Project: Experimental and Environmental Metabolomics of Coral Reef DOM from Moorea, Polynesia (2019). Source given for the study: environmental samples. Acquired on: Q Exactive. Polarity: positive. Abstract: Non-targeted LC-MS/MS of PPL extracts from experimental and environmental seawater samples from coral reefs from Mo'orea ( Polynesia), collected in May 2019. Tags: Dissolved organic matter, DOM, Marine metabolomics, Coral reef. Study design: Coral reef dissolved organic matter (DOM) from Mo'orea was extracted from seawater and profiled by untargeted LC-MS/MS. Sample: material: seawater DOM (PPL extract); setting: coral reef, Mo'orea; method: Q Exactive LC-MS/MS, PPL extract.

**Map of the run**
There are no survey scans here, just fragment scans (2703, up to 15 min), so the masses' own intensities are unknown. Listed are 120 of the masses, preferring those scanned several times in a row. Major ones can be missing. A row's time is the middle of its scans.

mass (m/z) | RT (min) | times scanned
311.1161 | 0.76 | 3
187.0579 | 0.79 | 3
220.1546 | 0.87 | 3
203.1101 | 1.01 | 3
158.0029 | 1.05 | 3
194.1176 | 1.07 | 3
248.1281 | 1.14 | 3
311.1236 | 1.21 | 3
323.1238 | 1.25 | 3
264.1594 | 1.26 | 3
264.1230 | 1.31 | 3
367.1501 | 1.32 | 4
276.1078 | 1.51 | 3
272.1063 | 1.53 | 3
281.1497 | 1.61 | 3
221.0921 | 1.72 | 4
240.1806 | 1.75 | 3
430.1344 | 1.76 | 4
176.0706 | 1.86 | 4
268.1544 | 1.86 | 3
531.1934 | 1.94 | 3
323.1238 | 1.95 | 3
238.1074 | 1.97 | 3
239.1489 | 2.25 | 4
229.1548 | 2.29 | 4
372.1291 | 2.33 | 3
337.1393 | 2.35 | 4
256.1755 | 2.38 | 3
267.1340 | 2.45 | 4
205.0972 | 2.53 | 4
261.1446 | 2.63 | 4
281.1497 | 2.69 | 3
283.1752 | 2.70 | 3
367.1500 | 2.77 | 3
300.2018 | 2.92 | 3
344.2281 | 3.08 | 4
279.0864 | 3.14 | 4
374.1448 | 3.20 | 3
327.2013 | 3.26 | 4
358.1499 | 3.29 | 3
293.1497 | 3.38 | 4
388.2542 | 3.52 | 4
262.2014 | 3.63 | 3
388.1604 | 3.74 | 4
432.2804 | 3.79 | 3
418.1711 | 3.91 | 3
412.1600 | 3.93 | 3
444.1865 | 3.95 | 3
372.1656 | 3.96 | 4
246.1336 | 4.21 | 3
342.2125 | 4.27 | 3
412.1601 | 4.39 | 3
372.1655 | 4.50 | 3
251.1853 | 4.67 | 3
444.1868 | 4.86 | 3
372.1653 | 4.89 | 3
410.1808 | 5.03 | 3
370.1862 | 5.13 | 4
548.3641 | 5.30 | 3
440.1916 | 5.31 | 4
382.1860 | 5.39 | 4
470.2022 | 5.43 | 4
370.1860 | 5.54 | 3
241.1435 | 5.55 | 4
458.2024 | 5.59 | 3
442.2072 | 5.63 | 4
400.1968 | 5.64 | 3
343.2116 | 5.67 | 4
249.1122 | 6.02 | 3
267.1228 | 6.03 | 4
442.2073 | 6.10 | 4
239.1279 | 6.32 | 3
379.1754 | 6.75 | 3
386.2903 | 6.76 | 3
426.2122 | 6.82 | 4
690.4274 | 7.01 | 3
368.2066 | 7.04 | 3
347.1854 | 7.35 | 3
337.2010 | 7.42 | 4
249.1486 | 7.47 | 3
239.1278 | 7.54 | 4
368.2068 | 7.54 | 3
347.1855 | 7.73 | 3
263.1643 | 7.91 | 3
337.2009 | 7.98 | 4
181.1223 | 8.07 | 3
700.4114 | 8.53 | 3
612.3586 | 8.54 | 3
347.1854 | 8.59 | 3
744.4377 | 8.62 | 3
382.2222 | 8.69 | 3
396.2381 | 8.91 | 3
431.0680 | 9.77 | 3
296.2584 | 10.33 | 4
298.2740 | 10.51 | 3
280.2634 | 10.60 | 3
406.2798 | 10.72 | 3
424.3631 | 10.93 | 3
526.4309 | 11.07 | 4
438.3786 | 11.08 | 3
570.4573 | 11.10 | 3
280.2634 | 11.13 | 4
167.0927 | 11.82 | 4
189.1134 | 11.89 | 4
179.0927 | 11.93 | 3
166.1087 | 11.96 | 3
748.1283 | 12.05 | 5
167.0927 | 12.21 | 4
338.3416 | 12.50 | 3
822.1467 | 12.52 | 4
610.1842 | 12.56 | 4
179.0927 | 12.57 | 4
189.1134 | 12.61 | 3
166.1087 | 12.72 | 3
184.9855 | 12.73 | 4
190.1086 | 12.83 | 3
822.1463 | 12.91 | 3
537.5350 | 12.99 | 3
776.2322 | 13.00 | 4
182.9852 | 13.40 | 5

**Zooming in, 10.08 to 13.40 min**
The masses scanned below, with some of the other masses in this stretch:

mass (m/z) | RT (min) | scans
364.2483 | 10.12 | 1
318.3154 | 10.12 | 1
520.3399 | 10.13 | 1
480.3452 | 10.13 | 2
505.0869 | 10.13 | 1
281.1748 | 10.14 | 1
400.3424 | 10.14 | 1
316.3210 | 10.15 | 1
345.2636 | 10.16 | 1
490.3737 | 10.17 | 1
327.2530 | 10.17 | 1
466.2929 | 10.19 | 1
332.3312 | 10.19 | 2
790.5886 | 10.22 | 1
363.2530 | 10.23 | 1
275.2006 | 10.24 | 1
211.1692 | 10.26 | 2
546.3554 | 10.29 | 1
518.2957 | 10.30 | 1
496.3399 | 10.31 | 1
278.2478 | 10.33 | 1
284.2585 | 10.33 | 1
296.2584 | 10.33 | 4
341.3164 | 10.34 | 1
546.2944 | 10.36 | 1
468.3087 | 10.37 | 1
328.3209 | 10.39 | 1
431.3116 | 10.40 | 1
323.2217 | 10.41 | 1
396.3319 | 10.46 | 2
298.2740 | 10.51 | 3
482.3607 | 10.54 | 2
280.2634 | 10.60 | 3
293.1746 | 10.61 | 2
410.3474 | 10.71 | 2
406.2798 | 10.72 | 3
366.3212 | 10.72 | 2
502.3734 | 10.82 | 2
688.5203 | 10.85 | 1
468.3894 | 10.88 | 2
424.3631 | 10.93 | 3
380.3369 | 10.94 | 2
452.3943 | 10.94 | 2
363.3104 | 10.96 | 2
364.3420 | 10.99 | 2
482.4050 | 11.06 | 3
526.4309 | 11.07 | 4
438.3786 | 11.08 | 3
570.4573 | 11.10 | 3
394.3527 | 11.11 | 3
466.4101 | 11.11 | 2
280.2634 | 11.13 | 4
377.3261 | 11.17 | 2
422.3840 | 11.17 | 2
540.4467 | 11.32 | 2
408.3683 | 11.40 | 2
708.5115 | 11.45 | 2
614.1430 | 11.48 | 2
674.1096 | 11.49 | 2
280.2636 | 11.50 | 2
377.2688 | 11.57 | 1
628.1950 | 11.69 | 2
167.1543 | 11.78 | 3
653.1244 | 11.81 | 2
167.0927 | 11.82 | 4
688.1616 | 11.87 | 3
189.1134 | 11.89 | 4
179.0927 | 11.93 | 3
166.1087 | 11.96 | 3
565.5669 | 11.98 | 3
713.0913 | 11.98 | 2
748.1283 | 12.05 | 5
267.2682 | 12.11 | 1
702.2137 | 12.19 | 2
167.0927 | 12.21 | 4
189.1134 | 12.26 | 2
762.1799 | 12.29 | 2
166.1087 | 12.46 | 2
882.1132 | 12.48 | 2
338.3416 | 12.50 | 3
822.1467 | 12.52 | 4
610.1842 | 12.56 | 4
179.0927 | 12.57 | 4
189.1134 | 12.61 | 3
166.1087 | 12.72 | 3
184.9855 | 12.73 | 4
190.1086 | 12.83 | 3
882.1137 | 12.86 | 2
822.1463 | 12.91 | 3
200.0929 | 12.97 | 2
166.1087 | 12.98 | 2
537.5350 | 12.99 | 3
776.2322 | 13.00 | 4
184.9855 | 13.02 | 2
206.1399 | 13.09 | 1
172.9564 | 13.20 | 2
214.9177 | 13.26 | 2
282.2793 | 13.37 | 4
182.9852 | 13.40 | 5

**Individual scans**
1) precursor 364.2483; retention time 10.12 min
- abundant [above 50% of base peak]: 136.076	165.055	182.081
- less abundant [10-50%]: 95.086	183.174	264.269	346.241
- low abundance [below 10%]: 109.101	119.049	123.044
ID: Assigned product ions: 182.081 C9H12NO3+, 165.055 C9H9O3+, 136.076 C8H10NO+. C21H33NO4, [M+H]+: N-Dodecanoyl-L-Tyrosine or an isomer (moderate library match). C(CCCCC)CCCCCC(=O)NC(Cc1ccc(O)cc1)C(=O)O Chain isomers are possible. Belongs to Organic acids and derivatives / Carboxylic acids and derivatives.

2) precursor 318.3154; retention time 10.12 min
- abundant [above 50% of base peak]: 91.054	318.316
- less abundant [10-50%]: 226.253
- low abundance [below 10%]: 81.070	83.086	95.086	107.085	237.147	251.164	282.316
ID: Assigned ions: 226.253 C15H32N+, 91.054 C7H7+. [M]+ of C22H40N; probably Benzalkonium, CCCCCCCCCCCCC[N+](C)(C)Cc1ccccc1 or a near isomer. (p = 0.76) Likely class: Benzene and substituted derivatives.

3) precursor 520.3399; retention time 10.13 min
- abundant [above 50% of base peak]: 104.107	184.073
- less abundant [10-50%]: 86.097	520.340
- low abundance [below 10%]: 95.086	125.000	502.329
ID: Peaks explained: 502.329 C26H49NO6P+, 184.073 C5H15NO4P+, 125.000 C2H6O4P+, 104.107 C5H14NO+, 86.097 C5H12N+. LPC 18:2, C26H50NO7P, [M+H]+; lysophosphatidylcholine by its class-specific fragments.

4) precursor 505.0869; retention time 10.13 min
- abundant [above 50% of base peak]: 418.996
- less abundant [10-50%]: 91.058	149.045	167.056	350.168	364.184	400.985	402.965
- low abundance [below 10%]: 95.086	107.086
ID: Low-mass fragments fit 107.086 C8H11+, 95.086 C7H11+. No confident formula. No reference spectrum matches.

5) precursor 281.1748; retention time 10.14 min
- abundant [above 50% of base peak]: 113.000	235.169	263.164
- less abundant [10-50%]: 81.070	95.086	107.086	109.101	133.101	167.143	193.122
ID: Fragments: 263.164 C16H23O3+, 235.169 C15H23O2+. Ion C16H25O4+, likely [M+H]+ of C16H24O4; structure open. (p = 0.93)

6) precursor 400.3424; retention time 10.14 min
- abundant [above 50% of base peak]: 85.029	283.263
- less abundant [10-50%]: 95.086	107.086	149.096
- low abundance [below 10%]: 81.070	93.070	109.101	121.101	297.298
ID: Composition C23H46NO4+; not identified further. (p = 1.00) Likely class: Fatty Acyls.

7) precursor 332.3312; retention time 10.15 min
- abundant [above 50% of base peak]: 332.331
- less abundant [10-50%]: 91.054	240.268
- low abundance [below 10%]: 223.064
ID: Assigned ions: 240.268 C16H34N+, 91.054 C7H7+. Composition C23H42N+; not identified further. (p = 1.00) Likely class: Benzene and substituted derivatives.

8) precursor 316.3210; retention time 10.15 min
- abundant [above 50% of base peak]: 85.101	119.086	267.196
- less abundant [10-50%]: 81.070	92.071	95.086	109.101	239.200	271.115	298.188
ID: Low-mass fragments fit 109.101 C8H13+, 95.086 C7H11+, 92.071 C3H10NO2+, 85.101 C6H13+, 81.070 C6H9+. No confident formula. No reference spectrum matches.

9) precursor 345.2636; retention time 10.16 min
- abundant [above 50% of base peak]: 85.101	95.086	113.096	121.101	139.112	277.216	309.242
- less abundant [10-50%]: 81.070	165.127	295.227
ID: Mass differences fit 2 H2O to 309.242. A weak lead: FA 18:1;O3 methyl ester, C19H36O5, [M+H]+. (p = 0.54)

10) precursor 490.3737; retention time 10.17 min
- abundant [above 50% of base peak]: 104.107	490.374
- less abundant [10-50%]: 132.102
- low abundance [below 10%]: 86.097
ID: Fragment formulas: 132.102 C6H14NO2+, 104.107 C5H14NO+. [M+H]+ of C26H51NO7; probably LDGCC 16:0, CCCCCCCCCCCCCCCC(=O)OCC(O)COC(OCC[N+](C)(C)C)C(=O)[O-] or a near isomer. (p = 0.84)

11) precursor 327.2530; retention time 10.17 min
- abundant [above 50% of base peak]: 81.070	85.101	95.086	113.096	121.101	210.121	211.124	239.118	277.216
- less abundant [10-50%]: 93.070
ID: Fragment formulas: 277.216 C18H29O2+, 121.101 C9H13+, 113.096 C7H13O+, 95.086 C7H11+, 85.101 C6H13+, 81.070 C6H9+. Ion C19H35O4+, likely [M+H]+ of C19H34O4; structure open. (p = 0.79)

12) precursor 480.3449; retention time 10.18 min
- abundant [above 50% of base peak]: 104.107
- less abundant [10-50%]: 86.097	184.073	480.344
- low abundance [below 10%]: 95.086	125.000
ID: Fragment formulas: 184.073 C5H15NO4P+, 125.000 C2H6O4P+, 104.107 C5H14NO+, 86.097 C5H12N+. Composition C24H51NO6P+; not identified further. (p = 1.00) Likely class: Glycerophospholipids.

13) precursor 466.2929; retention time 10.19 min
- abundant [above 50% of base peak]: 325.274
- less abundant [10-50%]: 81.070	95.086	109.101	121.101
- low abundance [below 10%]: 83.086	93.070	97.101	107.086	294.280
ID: Fragments are those of a lysophosphatidylethanolamine. Mass fits LPE 17:1, C22H44NO7P, as [M+H]+.

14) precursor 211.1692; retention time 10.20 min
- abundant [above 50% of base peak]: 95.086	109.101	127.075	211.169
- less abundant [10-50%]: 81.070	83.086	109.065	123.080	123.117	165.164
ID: Peaks explained: 127.075 C7H11O2+, 109.101 C8H13+, 95.086 C7H11+. Ion C13H23O2+, likely [M+H]+ of C13H22O2; structure open. (p = 0.99)

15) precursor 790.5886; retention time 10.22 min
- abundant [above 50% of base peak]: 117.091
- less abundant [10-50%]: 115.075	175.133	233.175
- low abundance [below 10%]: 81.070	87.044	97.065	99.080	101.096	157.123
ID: Assigned ions: 175.133 C9H19O3+, 117.091 C6H13O2+. [M+NH4]+ of C39H80O14, probably CC(O)COC(C)COC(C)COC(C)COC(C)COC(C)COC(C)COC(C)COC(C)COC(C)COC(C)COC(C)COC(C)CO. (p = 0.75). Likely class: Organooxygen compounds.
Structure candidates for C39H80O14 [M+NH4]+, most likely first: 0.75 CC(O)COC(C)COC(C)COC(C)COC(C)COC(C)COC(C)COC(C)COC(C)COC(C)COC(C)COC(C)COC(C)CO; 0.25 none of these

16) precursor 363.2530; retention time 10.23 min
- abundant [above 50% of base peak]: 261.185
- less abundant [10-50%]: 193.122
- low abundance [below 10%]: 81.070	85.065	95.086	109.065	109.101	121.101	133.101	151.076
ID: Assigned product ions: 261.185 C17H25O2+, 193.122 C12H17O2+, 151.076 C9H11O2+, 109.065 C7H9O+, 85.065 C5H9O+, 81.070 C6H9+. Composition C22H35O4+; not identified further. (p = 1.00)

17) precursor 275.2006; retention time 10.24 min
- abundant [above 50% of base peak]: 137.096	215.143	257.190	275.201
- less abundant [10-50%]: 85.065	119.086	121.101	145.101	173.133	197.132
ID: Fragments: 257.190 C18H25O+, 215.143 C15H19O+, 137.096 C9H13O+, 121.101 C9H13+. Composition C18H27O2+; not identified further. (p = 1.00).
Structure candidates for C18H26O2 [M+H]+, most likely first: 0.06 CC(=O)CCC=C(C)C=CC1C(C)=CC(=O)CC1(C)C; 0.04 CC(=O)C=CC=C(C)C=CC1=C(C)C(O)CCC1(C)C; 0.04 CC(=O)C=CC=C(C)C=CC12OC1(C)CCCC2(C)C; 0.86 none of these

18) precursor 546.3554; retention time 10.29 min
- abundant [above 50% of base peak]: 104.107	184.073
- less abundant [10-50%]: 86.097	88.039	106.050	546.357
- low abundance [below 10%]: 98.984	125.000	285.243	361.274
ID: Fragments: 184.073 C5H15NO4P+, 104.107 C5H14NO+, 88.039 C3H6NO2+, 86.097 C5H12N+. Level 3: LPC 20:3 | C28H52NO7P | [M+H]+.

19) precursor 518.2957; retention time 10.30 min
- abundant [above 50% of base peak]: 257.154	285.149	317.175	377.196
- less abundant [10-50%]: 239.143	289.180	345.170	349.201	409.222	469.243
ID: Composition C25H44NO10+; not identified further. This scan alone may not settle the call. Some main peaks are unassigned, so the spectrum may be mixed.

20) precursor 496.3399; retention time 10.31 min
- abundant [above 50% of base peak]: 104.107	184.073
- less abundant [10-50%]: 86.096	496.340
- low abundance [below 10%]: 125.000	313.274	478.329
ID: Fragments: 478.329 C24H49NO6P+, 184.073 C5H15NO4P+, 125.000 C2H6O4P+, 104.107 C5H14NO+, 86.096 C5H12N+. Lipid: LPC 16:0 (C24H50NO7P, [M+H]+).

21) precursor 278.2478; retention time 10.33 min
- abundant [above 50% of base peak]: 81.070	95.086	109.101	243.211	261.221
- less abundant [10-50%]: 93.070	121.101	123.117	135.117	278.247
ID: Assigned product ions: 95.086 C7H11+, 81.070 C6H9+. Composition C18H32NO+; not identified further. (p = 0.96)

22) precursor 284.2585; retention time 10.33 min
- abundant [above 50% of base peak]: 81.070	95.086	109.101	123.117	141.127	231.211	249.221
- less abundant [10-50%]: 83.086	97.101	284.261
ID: Peaks explained: 249.221 C17H29O+, 231.211 C17H27+, 141.127 C9H17O+, 109.101 C8H13+, 95.086 C7H11+, 81.070 C6H9+. Composition C17H34NO2+; not identified further. (p = 1.00)

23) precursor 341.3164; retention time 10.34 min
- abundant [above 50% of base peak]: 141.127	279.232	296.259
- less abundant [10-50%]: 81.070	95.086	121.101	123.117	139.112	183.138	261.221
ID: Mass differences fit C2H7N to 296.259. Tentative composition C20H41N2O2+. Another ion of the same compound would help confirm this. (p = 0.57)

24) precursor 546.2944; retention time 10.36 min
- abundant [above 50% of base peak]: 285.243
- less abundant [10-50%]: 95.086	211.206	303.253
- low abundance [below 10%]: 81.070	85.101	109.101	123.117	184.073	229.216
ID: Assigned product ions: 285.243 C17H33O3+, 211.206 C14H27O+, 95.086 C7H11+. A weak lead: SQMG 14:0, C23H44O11S, [M+NH4]+. (p = 0.67)

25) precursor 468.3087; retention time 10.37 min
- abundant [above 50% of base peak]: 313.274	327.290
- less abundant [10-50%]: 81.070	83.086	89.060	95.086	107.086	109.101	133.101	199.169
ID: Assigned product ions: 327.290 C20H39O3+, 313.274 C19H37O3+, 95.086 C7H11+, 81.070 C6H9+. LPE 17:0, C22H46NO7P, [M+H]+; lysophosphatidylethanolamine by its class-specific fragments. Branching and the place of the chain on the backbone are not determined.

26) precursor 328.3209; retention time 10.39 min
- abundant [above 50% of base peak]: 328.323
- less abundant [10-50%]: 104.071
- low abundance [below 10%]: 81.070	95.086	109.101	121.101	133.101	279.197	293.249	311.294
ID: Assigned product ions: 311.294 C20H39O2+, 121.101 C9H13+, 95.086 C7H11+, 81.070 C6H9+. Composition C20H42NO2+; not identified further. (p = 0.97)

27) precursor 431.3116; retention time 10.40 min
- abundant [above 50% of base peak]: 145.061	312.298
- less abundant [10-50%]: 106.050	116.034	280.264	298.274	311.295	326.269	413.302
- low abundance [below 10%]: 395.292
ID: Mass differences fit H2O to 413.302. Fragments: 311.295 C20H39O2+, 145.061 C5H9N2O3+, 106.050 C3H8NO3+. Ion C22H43N2O6+, likely [M+H]+ of C22H42N2O6; structure open. (p = 1.00). Likely class: Carboxylic acids and derivatives.
Structure candidates for C22H42N2O6 [M+H]+, most likely first: 0.12 N-3-hydroxy-13-methyl-hexadecanoyl glycyl-serine, CC(C)CCCCCCCCCCCC(O)CC(=O)NCC(=O)NC(CO)C(=O)O; 0.05 CCCCCCCCCCCCCCC(O)CC(=O)NCC(=O)NC(CO)C(=O)O (in silico); 0.83 none of these

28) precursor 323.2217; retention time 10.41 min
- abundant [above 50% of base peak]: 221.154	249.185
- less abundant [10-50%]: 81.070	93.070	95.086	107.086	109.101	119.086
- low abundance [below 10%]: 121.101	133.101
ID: Fragment formulas: 249.185 C16H25O2+, 221.154 C14H21O2+, 109.101 C8H13+, 107.086 C8H11+, 95.086 C7H11+, 81.070 C6H9+. Level 3: related to the [M+H-H2O]+ ion of Walleminone, C=C1CC(O)C(O)C(C)C(=O)CC2C1CC2(C)C, with +C4H8O2 (+88.0524 Da). Ion formula C19H31O4+. The formula is firmer than the structure.

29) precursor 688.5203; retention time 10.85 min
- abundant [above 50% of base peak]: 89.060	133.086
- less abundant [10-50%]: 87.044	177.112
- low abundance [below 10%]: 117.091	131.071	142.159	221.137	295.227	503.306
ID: Fragment formulas: 177.112 C8H17O4+, 133.086 C6H13O3+, 89.060 C4H9O2+, 87.044 C4H7O2+. Ion C34H74NO12+, likely [M+NH4]+ of C34H70O12; structure open. (p = 0.88). Likely class: Organooxygen compounds.
Structure candidates for C34H70O12 [M+NH4]+, most likely first: 0.36 CCCCCCCCCCCCOCCOCCOCCOCCOCCOCCOCCOCCOCCOCCOCCO; 0.04 CCCCCCCCCCC(C)OCCOCCOCCOCCOCCOCCOCCOCCOCCOCCOCCO (in silico); 0.60 none of these

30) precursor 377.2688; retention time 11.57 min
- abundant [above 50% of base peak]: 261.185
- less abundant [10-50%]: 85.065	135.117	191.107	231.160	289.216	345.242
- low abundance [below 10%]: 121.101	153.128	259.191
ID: Peaks explained: 345.242 C22H33O3+, 289.216 C19H29O2+, 261.185 C17H25O2+, 231.160 C12H23O4+, 191.107 C12H15O2+, 135.117 C10H15+. Composition C23H37O4+; not identified further. (p = 0.99)

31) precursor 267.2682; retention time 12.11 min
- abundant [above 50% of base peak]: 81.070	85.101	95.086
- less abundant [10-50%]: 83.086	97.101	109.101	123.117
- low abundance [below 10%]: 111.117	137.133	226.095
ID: Peaks explained: 109.101 C8H13+, 95.086 C7H11+, 85.101 C6H13+, 81.070 C6H9+. Composition C18H35O+; not identified further. (p = 1.00). Likely class: Fatty Acyls.
Structure candidates for C18H36O2 [M+H-H2O]+, most likely first: 0.10 stearic acid, CCCCCCCCCCCCCCCCCC(=O)O; 0.90 none of these

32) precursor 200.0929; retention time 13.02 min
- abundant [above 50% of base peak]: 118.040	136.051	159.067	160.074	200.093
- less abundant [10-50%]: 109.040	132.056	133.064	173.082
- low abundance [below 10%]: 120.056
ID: Fragment formulas: 173.082 C9H9N4+, 159.067 C8H7N4+, 132.056 C7H6N3+, 118.040 C6H4N3+. Composition C10H10N5+; not identified further. (p = 0.93)

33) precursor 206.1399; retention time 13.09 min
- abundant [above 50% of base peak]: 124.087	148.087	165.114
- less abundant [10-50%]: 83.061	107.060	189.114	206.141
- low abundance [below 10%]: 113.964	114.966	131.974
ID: Fragments: 165.114 C8H13N4+, 148.087 C8H10N3+, 124.087 C6H10N3+, 83.061 C4H7N2+. Composition C10H16N5+; not identified further. (p = 1.00)

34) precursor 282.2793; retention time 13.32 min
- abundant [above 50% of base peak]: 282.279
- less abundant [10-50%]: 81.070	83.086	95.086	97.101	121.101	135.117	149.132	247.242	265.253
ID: The precursor loses H3N (ammonia) to 265.253. Lipid FA 18:1 amide (C18H35NO, [M+H]+), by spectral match. (fatty acid amide)

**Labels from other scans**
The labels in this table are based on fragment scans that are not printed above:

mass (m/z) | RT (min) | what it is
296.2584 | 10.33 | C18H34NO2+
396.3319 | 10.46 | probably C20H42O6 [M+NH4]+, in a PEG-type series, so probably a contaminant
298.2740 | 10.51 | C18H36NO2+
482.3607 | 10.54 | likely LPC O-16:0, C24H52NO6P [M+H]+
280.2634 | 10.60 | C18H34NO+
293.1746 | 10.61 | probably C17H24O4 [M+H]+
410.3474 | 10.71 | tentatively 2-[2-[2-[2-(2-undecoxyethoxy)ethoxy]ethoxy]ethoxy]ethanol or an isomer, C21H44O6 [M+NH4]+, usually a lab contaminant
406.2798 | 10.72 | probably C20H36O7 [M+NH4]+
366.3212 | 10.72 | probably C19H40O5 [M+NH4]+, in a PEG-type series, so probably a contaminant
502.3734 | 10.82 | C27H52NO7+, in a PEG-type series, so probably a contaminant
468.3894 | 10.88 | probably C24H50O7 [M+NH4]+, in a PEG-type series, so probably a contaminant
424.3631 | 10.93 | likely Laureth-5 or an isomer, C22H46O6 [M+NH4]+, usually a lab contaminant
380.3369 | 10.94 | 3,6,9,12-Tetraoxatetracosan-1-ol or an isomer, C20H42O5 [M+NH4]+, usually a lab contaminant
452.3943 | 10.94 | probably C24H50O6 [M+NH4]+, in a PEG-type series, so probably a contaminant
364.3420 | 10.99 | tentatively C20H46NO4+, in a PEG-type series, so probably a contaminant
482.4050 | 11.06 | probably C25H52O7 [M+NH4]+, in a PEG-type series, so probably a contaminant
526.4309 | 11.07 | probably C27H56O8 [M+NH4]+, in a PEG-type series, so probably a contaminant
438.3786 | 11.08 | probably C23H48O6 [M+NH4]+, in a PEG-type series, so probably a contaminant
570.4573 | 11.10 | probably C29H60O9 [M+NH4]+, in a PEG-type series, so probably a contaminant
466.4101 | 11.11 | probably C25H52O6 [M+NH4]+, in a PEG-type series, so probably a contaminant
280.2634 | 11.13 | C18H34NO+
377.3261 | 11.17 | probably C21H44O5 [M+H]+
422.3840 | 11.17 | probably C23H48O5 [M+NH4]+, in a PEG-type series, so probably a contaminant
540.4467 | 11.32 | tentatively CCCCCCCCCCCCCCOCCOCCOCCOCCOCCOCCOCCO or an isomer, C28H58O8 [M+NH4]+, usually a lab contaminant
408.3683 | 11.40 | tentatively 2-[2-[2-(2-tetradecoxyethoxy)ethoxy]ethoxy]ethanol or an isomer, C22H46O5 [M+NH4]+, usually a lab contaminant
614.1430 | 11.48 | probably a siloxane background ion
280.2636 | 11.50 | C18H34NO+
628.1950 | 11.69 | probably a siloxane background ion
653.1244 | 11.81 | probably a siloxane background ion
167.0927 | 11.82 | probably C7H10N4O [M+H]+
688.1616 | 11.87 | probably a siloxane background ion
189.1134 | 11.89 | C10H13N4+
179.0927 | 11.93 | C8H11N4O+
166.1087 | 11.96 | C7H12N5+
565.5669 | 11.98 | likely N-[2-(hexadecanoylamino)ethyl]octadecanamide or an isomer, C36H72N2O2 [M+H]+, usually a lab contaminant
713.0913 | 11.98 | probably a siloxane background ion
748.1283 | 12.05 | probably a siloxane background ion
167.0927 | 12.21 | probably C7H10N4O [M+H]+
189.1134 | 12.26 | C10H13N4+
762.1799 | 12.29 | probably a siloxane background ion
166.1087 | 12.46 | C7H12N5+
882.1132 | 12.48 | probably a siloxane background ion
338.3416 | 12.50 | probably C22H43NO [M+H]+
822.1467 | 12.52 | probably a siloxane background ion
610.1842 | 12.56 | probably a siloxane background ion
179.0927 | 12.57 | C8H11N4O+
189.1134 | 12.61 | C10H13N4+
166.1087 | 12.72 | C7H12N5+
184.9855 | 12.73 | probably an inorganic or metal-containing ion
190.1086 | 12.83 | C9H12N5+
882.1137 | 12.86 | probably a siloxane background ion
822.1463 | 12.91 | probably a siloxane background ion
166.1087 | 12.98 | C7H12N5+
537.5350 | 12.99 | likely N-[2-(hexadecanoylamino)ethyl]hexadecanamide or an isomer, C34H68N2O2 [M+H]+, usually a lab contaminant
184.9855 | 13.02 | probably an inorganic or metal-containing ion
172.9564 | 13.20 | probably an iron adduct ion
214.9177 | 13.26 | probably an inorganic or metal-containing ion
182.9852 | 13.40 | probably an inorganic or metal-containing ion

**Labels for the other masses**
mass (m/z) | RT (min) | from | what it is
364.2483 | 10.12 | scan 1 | tentatively N-Dodecanoyl-L-Tyrosine or an isomer, C21H33NO4 [M+H]+
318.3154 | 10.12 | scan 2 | likely Benzalkonium or an isomer, C22H40N [M]+, usually a lab contaminant
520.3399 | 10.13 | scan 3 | LPC 18:2, C26H50NO7P [M+H]+
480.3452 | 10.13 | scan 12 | C24H51NO6P+
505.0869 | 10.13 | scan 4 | unknown
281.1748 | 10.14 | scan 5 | probably C16H24O4 [M+H]+
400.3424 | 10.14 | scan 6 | C23H46NO4+
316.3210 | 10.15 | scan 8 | unknown
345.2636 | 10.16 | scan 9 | tentatively FA 18:1;O3 methyl ester, C19H36O5 [M+H]+
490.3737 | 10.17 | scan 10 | likely LDGCC 16:0 or an isomer, C26H51NO7 [M+H]+
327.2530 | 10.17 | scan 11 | probably C19H34O4 [M+H]+
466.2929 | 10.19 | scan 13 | LPE 17:1, C22H44NO7P [M+H]+
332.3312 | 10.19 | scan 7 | C23H42N+
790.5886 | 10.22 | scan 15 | likely CC(O)COC(C)COC(C)COC(C)COC(C)COC(C)COC(C)COC(C)COC(C)COC(C)COC(C)COC(C)COC(C)CO, C39H80O14 [M+NH4]+, usually a lab contaminant
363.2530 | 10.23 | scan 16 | C22H35O4+
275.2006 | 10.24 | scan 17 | C18H27O2+
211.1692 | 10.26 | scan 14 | probably C13H22O2 [M+H]+
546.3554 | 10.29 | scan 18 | LPC 20:3, C28H52NO7P [M+H]+
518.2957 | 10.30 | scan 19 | probably C25H44NO10+ (the spectrum may be mixed)
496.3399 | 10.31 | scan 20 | LPC 16:0, C24H50NO7P [M+H]+
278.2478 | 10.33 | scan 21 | C18H32NO+
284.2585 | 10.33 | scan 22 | C17H34NO2+
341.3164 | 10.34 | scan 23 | tentatively C20H41N2O2+
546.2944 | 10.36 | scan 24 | tentatively SQMG 14:0, C23H44O11S [M+NH4]+
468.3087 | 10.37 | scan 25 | LPE 17:0, C22H46NO7P [M+H]+
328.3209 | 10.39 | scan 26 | C20H42NO2+
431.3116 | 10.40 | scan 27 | probably C22H42N2O6 [M+H]+
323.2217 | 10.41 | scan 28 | C19H31O4+
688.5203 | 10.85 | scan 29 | probably C34H70O12 [M+NH4]+, in a PEG-type series, so probably a contaminant
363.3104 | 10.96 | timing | probably [M+H]+ of the molecule that gives 380.3369 (3,6,9,12-Tetraoxatetracosan-1-ol or an isomer), usually a lab contaminant
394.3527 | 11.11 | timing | probably [M+NH4]+ of the molecule that gives 377.3261 (C21H44O5)
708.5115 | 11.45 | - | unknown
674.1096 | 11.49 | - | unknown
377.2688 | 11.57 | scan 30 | C23H37O4+
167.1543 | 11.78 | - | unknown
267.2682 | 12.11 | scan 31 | C18H35O+
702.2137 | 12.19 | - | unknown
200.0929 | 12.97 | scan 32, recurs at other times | C10H10N5+ (perhaps background, or a peak's tail)
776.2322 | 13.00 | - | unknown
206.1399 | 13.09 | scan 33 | C10H16N5+
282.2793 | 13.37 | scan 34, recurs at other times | putatively FA 18:1 amide, C18H35NO [M+H]+, usually a lab contaminant (perhaps background, or a peak's tail)

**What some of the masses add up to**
- At 10.94 min, 2 masses probably come from one molecule, 3,6,9,12-Tetraoxatetracosan-1-ol or an isomer (C20H42O5), usually a lab contaminant: 380.3369 [M+NH4]+ and 363.3104 [M+H]+.
- At 11.17 min, 2 masses probably come from one molecule, C21H44O5: 377.3261 [M+H]+ and 394.3527 [M+NH4]+.